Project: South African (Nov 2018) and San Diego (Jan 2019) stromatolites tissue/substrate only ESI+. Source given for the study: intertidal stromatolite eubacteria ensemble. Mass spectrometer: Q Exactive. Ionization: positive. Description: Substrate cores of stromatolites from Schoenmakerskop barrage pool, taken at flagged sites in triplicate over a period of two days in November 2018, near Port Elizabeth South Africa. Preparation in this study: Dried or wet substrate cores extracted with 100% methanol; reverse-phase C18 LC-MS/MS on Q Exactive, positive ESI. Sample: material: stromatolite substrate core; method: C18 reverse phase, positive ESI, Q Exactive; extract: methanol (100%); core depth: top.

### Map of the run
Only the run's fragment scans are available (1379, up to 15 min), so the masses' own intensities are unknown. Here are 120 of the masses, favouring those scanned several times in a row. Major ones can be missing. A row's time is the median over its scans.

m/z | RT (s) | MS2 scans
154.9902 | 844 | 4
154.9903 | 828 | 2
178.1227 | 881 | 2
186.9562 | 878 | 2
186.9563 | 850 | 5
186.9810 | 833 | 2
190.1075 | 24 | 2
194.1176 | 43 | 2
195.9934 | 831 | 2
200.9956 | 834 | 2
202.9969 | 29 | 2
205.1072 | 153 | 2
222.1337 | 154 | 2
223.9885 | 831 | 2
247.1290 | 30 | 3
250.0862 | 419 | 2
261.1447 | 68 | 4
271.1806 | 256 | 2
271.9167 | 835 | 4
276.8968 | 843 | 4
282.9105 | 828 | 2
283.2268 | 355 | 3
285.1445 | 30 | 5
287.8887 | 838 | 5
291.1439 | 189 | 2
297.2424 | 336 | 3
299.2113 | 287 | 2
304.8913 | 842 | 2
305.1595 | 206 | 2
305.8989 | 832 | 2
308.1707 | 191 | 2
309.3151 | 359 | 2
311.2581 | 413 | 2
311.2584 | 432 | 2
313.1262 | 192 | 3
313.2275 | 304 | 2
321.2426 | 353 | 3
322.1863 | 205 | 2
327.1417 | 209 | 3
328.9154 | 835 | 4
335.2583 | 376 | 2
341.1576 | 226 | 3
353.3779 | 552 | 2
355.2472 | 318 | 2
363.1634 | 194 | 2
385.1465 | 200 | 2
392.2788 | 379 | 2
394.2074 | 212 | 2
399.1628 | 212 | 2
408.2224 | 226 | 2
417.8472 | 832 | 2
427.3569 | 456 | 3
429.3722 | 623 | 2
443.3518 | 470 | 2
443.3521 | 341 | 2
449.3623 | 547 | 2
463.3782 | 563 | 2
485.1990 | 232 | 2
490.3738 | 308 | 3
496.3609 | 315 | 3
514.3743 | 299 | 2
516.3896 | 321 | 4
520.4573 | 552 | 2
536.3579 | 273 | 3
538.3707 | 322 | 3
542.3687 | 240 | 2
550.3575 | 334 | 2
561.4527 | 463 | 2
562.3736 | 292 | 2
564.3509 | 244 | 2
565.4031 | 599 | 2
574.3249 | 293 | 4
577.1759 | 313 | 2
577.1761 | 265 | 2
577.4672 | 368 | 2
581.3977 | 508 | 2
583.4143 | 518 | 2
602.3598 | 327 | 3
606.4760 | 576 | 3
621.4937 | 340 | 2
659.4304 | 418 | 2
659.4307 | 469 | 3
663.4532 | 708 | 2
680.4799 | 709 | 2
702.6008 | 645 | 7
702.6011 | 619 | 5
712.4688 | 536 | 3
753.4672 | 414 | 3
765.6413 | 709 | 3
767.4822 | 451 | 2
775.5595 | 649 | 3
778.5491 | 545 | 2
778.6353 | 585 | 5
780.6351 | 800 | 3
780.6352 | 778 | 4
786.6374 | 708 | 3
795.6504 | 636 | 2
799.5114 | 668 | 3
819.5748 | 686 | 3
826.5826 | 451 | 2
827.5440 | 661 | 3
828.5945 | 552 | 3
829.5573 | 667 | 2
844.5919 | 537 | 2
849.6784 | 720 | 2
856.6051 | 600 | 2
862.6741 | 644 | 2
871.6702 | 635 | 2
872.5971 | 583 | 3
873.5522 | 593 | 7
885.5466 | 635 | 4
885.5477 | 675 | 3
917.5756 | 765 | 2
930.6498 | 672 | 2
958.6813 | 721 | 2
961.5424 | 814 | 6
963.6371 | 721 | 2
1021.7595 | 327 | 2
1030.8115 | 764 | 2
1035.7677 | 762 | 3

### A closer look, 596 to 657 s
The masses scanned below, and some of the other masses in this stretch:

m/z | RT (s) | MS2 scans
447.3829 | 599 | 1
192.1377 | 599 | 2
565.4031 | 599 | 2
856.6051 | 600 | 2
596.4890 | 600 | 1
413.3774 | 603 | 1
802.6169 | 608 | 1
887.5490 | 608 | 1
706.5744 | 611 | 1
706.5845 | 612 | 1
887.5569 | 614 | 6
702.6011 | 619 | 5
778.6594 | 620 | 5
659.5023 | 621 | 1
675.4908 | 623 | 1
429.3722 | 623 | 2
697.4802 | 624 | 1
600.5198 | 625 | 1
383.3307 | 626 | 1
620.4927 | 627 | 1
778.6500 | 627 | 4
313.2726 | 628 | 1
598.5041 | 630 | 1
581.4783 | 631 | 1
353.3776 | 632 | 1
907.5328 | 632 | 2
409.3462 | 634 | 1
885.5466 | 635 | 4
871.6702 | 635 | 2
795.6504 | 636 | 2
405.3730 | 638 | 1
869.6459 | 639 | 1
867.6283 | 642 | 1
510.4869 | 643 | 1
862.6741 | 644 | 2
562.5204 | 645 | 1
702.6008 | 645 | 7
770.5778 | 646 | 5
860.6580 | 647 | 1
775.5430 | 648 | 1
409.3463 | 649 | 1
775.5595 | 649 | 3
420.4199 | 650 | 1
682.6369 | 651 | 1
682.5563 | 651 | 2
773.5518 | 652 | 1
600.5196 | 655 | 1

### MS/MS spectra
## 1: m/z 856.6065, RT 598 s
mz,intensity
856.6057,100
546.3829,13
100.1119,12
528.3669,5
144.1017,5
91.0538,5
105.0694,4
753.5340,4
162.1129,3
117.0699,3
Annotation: Fragment formulas: 528.3669 C32H50NO5+, 144.1017 C7H14NO2+, 100.1119 C6H14N+. Tentative composition C54H82NO7+.

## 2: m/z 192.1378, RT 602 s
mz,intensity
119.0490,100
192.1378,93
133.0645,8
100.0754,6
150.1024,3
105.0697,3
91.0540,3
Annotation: Fragment formulas: 133.0645 C9H9O+, 119.0490 C8H7O+, 100.0754 C5H10NO+. Ion formula C12H18NO+; adduct and structure open. Confidence 1.00.

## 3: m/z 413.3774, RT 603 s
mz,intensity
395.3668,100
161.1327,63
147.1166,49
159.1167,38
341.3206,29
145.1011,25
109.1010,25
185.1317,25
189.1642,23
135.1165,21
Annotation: Ion formula C29H49O+; adduct and structure open. Confidence 0.99.

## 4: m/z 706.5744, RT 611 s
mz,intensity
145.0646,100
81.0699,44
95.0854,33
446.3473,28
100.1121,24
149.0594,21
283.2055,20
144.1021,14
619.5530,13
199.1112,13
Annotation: By mass alone: 144.1021 C7H14NO2+, 100.1121 C6H14N+, 95.0854 C7H11+, 81.0699 C6H9+. Tentative formulas, best first: C39H81NO7P+, score 0.47.

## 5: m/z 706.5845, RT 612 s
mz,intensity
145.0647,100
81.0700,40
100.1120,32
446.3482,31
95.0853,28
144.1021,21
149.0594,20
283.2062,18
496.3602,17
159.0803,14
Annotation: Tentative formulas, best first: C39H80NO9+, score 0.52. If C39H80NO9+: fragments: 446.3482 C24H48NO6+, 145.0647 C10H9O+, 100.1120 C6H14N+, 81.0700 C6H9+.

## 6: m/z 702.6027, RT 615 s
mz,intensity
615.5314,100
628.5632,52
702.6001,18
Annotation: Tentative formulas, best first: C44H80NO5+, score 0.69. If C44H80NO5+: assigned product ions: 628.5632 C41H74NO3+, 615.5314 C40H71O4+.

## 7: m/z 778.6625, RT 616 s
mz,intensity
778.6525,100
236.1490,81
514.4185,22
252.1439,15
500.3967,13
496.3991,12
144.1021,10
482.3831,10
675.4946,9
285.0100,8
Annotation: By mass alone: 144.1021 C7H14NO2+.

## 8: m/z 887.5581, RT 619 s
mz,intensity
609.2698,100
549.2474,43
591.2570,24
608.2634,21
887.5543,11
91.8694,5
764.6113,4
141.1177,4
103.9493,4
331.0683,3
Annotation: Tentative composition C55H73N4O6+. The selected precursor is its M+2 isotope peak. Confidence 0.64.

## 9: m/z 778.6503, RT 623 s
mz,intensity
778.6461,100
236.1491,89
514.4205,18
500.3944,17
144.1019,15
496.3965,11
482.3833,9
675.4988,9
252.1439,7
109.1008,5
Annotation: By mass alone: 144.1019 C7H14NO2+, 109.1008 C8H13+.

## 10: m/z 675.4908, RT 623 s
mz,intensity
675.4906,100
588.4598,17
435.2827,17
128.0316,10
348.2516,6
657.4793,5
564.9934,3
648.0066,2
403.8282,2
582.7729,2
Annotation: Assigned product ions: 657.4793 C37H66N2NaO6+, 435.2827 C22H40N2NaO5+, 128.0316 C3H7NNaO3+. Likely formula C37H68N2O7 ([M+Na]+, ion C37H68N2NaO7+). Confidence 0.97.
Chance of each structure for C37H68N2O7 [M+Na]+:
- 48% CC(C)CCCCCCCC=CCCC(=O)OC(CCCCCCCCCCCC(C)C)CC(=O)NCC(=O)NC(CO)C(=O)O
- 12% CCCCCC=CCCCCCCCC(=O)OC(CCCCCCCC)CCCCCCCC(=O)NCC(=O)NC(CO)C(=O)O
- 40% none of these

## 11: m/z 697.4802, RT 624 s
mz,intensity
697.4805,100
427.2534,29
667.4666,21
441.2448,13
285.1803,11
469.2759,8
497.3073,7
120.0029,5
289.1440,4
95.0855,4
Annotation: By mass alone: 95.0855 C7H11+.

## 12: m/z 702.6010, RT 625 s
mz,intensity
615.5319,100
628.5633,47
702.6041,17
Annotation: Tentative formulas, best first: C44H80NO5+, score 0.50.

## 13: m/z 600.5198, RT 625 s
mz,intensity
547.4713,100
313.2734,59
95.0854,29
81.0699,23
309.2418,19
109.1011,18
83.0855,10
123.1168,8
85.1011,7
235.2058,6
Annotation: Assigned product ions: 547.4713 C35H63O4+, 313.2734 C19H37O3+, 95.0854 C7H11+. Tentative composition C35H70NO6+.

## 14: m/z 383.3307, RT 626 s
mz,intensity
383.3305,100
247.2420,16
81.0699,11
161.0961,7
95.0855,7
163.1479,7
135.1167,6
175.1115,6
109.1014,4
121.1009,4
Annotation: Assigned product ions: 247.2420 C18H31+, 161.0961 C11H13O+, 95.0855 C7H11+, 81.0699 C6H9+. Likely formula C27H42O ([M+H]+, ion C27H43O+). Confidence 0.81.
Chance of each structure for C27H42O [M+H]+:
- 20% 3,5-cholestadien-7-one, CC(C)CCCC(C)C1CCC2C3C(=O)C=C4C=CCCC4(C)C3CCC12C
- 18% CC(C)CCCC(C)C1CCC2C3=CC=C4CC(=O)CCC4(C)C3CCC21C
- 62% none of these

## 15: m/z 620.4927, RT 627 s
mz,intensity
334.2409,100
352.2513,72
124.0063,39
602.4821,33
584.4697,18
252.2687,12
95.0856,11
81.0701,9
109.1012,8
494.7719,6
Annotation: Neutral losses: H2O to 602.4821, 2 H2O to 584.4697. Peaks explained: 602.4821 C34H68NO5S+, 352.2513 C17H38NO4S+, 334.2409 C17H36NO3S+, 124.0063 C2H6NO3S+. Tentatively Sulfobacin A, CC(C)CCCCCCCCCCCC(O)CC(=O)NC(CS(=O)(=O)O)C(O)CCCCCCCCCCCC(C)C or a related isomer (C34H69NO6S, [M+H]+). Confidence 0.53.

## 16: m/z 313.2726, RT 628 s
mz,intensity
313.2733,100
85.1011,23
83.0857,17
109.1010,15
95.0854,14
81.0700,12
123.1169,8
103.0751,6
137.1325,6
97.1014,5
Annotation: Peaks explained: 123.1169 C9H15+, 109.1010 C8H13+, 95.0854 C7H11+, 85.1011 C6H13+, 83.0857 C6H11+, 81.0700 C6H9+. Ion formula C19H37O3+; adduct and structure open. Confidence 1.00.

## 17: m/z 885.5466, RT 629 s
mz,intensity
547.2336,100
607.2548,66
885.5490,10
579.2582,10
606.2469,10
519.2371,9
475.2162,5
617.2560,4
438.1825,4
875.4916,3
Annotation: Tentatively Pheophytin-b, C=Cc1c(C)c2cc3nc(c4c5[nH]c(cc6nc(cc1[nH]2)C(C=O)=C6CC)c(C)c5C(=O)C4C(=O)OC)C(CCC(=O)OCC=C(C)CCCC(C)CCCC(C)CCCC(C)C)C3C or a related isomer (C55H72N4O6, [M+H]+). Confidence 0.65. Class: Tetrapyrroles and derivatives.

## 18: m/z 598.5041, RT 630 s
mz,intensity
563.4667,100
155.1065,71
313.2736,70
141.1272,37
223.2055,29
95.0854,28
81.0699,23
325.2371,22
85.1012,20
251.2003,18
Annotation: Neutral losses: H2O + NH3 to 563.4667. Assigned ions: 563.4667 C35H63O5+, 313.2736 C19H37O3+, 155.1065 C9H15O2+. Tentative composition C35H68NO6+.

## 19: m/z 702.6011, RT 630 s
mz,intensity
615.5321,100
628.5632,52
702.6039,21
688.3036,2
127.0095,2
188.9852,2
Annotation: Tentative formulas, best first: C44H80NO5+, score 0.35.

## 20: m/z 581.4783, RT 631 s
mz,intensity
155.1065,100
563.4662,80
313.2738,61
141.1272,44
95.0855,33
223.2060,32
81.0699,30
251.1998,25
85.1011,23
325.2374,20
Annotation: Neutral losses: H2O to 563.4662. Assigned ions: 563.4662 C35H63O5+, 313.2738 C19H37O3+, 223.2060 C15H27O+, 155.1065 C9H15O2+, 141.1272 C9H17O+, 95.0855 C7H11+. Tentative composition C35H65O6+. Confidence 0.77. Class: Glycerolipids.

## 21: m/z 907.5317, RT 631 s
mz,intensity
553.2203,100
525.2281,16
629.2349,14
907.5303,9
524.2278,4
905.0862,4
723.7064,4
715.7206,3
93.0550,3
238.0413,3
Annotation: Tentative composition C55H72N4NaO6+. Confidence 0.63.

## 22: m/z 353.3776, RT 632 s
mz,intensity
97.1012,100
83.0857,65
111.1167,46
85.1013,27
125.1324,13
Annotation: Assigned product ions: 111.1167 C8H15+, 97.1012 C7H13+, 83.0857 C6H11+. Likely formula C24H48O ([M+H]+, ion C24H49O+). Confidence 0.85.

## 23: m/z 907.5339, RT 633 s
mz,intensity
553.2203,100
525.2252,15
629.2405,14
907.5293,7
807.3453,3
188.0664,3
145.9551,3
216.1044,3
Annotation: Tentative composition C55H72N4NaO6+. Confidence 0.63.

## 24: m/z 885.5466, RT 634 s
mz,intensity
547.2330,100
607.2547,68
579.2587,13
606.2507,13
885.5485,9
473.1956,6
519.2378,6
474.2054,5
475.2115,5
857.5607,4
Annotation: Peaks explained: 607.2547 C35H35N4O6+, 579.2587 C34H35N4O5+, 547.2330 C33H31N4O4+, 519.2378 C32H31N4O3+. Tentatively Pheophytin-b, C=Cc1c(C)c2cc3nc(c4c5[nH]c(cc6nc(cc1[nH]2)C(C=O)=C6CC)c(C)c5C(=O)C4C(=O)OC)C(CCC(=O)OCC=C(C)CCCC(C)CCCC(C)CCCC(C)C)C3C or a related isomer (C55H72N4O6, [M+H]+). Confidence 0.65. Class: Tetrapyrroles and derivatives.

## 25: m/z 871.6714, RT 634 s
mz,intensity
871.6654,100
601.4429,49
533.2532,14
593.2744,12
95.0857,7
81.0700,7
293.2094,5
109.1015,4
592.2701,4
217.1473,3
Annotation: By mass alone: 109.1015 C8H13+, 95.0857 C7H11+, 81.0700 C6H9+.

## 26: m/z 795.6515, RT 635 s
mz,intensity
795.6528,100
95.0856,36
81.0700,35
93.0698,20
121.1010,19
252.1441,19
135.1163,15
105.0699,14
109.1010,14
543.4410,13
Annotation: Assigned ions: 95.0856 C7H11+, 81.0700 C6H9+. Tentative composition C51H87O6+.

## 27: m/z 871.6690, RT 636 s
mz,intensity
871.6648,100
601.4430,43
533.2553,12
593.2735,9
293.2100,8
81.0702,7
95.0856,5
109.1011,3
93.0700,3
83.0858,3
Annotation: By mass alone: 109.1011 C8H13+, 95.0856 C7H11+, 93.0700 C7H9+, 83.0858 C6H11+, 81.0702 C6H9+.

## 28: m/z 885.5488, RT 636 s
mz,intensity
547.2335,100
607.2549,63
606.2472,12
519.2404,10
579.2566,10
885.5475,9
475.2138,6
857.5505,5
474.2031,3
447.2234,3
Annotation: Peaks explained: 607.2549 C35H35N4O6+, 547.2335 C33H31N4O4+, 519.2404 C32H31N4O3+. Tentatively Pheophytin-b, C=Cc1c(C)c2cc3nc(c4c5[nH]c(cc6nc(cc1[nH]2)C(C=O)=C6CC)c(C)c5C(=O)C4C(=O)OC)C(CCC(=O)OCC=C(C)CCCC(C)CCCC(C)CCCC(C)C)C3C or a related isomer (C55H72N4O6, [M+H]+). Confidence 0.66.

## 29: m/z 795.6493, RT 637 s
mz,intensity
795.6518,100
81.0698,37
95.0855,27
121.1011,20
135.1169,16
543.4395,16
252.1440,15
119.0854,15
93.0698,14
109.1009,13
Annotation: Assigned product ions: 543.4395 C35H59O4+, 135.1169 C10H15+, 121.1011 C9H13+, 119.0854 C9H11+, 95.0855 C7H11+, 81.0698 C6H9+. Tentative composition C51H87O6+.

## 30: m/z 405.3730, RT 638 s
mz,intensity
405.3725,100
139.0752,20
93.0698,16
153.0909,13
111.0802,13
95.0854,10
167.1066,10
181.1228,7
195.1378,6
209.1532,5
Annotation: Tentative formulas, best first: C27H49O2+, score 0.89. If C27H49O2+: assigned ions: 139.0752 C8H11O2+, 93.0698 C7H9+.

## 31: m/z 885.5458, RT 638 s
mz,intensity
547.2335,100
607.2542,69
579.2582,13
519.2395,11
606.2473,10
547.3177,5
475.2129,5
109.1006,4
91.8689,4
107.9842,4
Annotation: Assigned ions: 607.2542 C35H35N4O6+, 547.2335 C33H31N4O4+. Tentatively Pheophytin-b, C=Cc1c(C)c2cc3nc(c4c5[nH]c(cc6nc(cc1[nH]2)C(C=O)=C6CC)c(C)c5C(=O)C4C(=O)OC)C(CCC(=O)OCC=C(C)CCCC(C)CCCC(C)CCCC(C)C)C3C or a related isomer (C55H72N4O6, [M+H]+). Confidence 0.65. Class: Tetrapyrroles and derivatives.

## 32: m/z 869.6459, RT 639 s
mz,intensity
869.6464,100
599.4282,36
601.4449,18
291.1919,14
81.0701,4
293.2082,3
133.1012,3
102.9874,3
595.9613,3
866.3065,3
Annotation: By mass alone: 133.1012 C10H13+, 81.0701 C6H9+.

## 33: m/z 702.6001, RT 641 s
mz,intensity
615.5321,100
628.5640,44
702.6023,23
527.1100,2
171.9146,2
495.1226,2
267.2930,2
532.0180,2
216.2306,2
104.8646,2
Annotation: Tentative formulas, best first: C44H80NO5+, score 0.14.

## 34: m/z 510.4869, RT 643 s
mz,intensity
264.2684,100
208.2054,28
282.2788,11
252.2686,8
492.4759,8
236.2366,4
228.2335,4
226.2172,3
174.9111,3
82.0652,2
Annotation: Fragment formulas: 282.2788 C18H36NO+, 264.2684 C18H34N+, 252.2686 C17H34N+, 208.2054 C14H26N+. [M+H]+ of Cer 18:1;O2/14:0, C32H63NO3 (rule-based lipid annotation).

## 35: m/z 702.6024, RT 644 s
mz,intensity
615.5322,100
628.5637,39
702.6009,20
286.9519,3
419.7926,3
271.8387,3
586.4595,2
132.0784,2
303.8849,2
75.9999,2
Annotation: Tentative formulas, best first: C44H80NO5+, score 0.75. The first would be C44H76O5 as [M+NH4]+. If C44H80NO5+: fragment formulas: 628.5637 C41H74NO3+, 615.5322 C40H71O4+.

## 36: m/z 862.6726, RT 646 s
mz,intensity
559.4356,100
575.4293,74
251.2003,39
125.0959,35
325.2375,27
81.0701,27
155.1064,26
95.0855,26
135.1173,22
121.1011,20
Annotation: By mass alone: 135.1173 C10H15+, 121.1011 C9H13+, 95.0855 C7H11+, 81.0701 C6H9+.

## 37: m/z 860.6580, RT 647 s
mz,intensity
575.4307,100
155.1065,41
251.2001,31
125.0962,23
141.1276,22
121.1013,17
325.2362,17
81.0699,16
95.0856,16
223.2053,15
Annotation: By mass alone: 141.1276 C9H17O+, 125.0962 C8H13O+, 121.1013 C9H13+, 95.0856 C7H11+, 81.0699 C6H9+.

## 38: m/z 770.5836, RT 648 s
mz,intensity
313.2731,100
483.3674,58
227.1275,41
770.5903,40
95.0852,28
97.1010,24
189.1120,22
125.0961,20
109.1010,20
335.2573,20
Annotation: By mass alone: 125.0961 C8H13O+, 109.1010 C8H13+, 97.1010 C7H13+, 95.0852 C7H11+.

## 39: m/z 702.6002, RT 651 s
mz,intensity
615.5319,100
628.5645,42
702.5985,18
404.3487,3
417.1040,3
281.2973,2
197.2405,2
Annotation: Tentative formulas, best first: C44H80NO5+, score 0.17.

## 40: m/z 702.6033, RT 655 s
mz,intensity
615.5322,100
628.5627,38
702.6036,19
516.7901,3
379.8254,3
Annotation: Tentative composition C44H80NO5+. Confidence 0.53.

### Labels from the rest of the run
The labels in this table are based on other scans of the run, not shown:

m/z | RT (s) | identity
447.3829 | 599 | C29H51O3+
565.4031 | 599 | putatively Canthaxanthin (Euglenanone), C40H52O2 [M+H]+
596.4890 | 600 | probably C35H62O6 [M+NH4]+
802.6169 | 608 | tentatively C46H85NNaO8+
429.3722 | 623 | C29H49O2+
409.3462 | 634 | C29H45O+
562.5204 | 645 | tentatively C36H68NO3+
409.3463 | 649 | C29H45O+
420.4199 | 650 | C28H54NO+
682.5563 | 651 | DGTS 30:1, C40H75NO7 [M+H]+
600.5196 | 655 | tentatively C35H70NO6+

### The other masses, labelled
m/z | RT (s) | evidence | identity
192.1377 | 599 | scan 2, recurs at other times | C12H18NO+ (perhaps background, or a peak's tail)
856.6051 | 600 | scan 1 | tentatively C54H82NO7+
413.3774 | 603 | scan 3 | C29H49O+
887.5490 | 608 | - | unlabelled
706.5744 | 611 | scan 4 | unlabelled
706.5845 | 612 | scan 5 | unlabelled
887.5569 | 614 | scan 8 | perhaps an isotope peak of C55H73N4O6+
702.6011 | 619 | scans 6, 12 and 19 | unlabelled
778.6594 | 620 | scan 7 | unlabelled
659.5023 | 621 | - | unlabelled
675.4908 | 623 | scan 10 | probably C37H68N2O7 [M+Na]+
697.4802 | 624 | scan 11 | unlabelled
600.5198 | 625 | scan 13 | tentatively C35H70NO6+
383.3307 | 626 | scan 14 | probably C27H42O [M+H]+
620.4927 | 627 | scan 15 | tentatively Sulfobacin A or an isomer, C34H69NO6S [M+H]+
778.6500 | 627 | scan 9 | unlabelled
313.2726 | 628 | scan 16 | C19H37O3+
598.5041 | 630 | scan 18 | tentatively C35H68NO6+
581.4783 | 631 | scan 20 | tentatively C35H65O6+
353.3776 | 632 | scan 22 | probably C24H48O [M+H]+
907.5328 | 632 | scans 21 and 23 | tentatively C55H72N4NaO6+
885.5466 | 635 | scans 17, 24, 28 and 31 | tentatively Pheophytin-b or an isomer, C55H72N4O6 [M+H]+
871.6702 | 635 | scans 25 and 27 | unlabelled
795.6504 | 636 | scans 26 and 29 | tentatively C51H87O6+
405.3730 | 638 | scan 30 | unlabelled
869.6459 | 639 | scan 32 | unlabelled
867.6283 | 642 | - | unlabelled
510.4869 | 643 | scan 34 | Cer 18:1;O2/14:0, C32H63NO3 [M+H]+
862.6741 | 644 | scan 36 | unlabelled
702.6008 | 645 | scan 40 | tentatively C44H80NO5+
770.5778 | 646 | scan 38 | unlabelled
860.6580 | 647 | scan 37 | unlabelled
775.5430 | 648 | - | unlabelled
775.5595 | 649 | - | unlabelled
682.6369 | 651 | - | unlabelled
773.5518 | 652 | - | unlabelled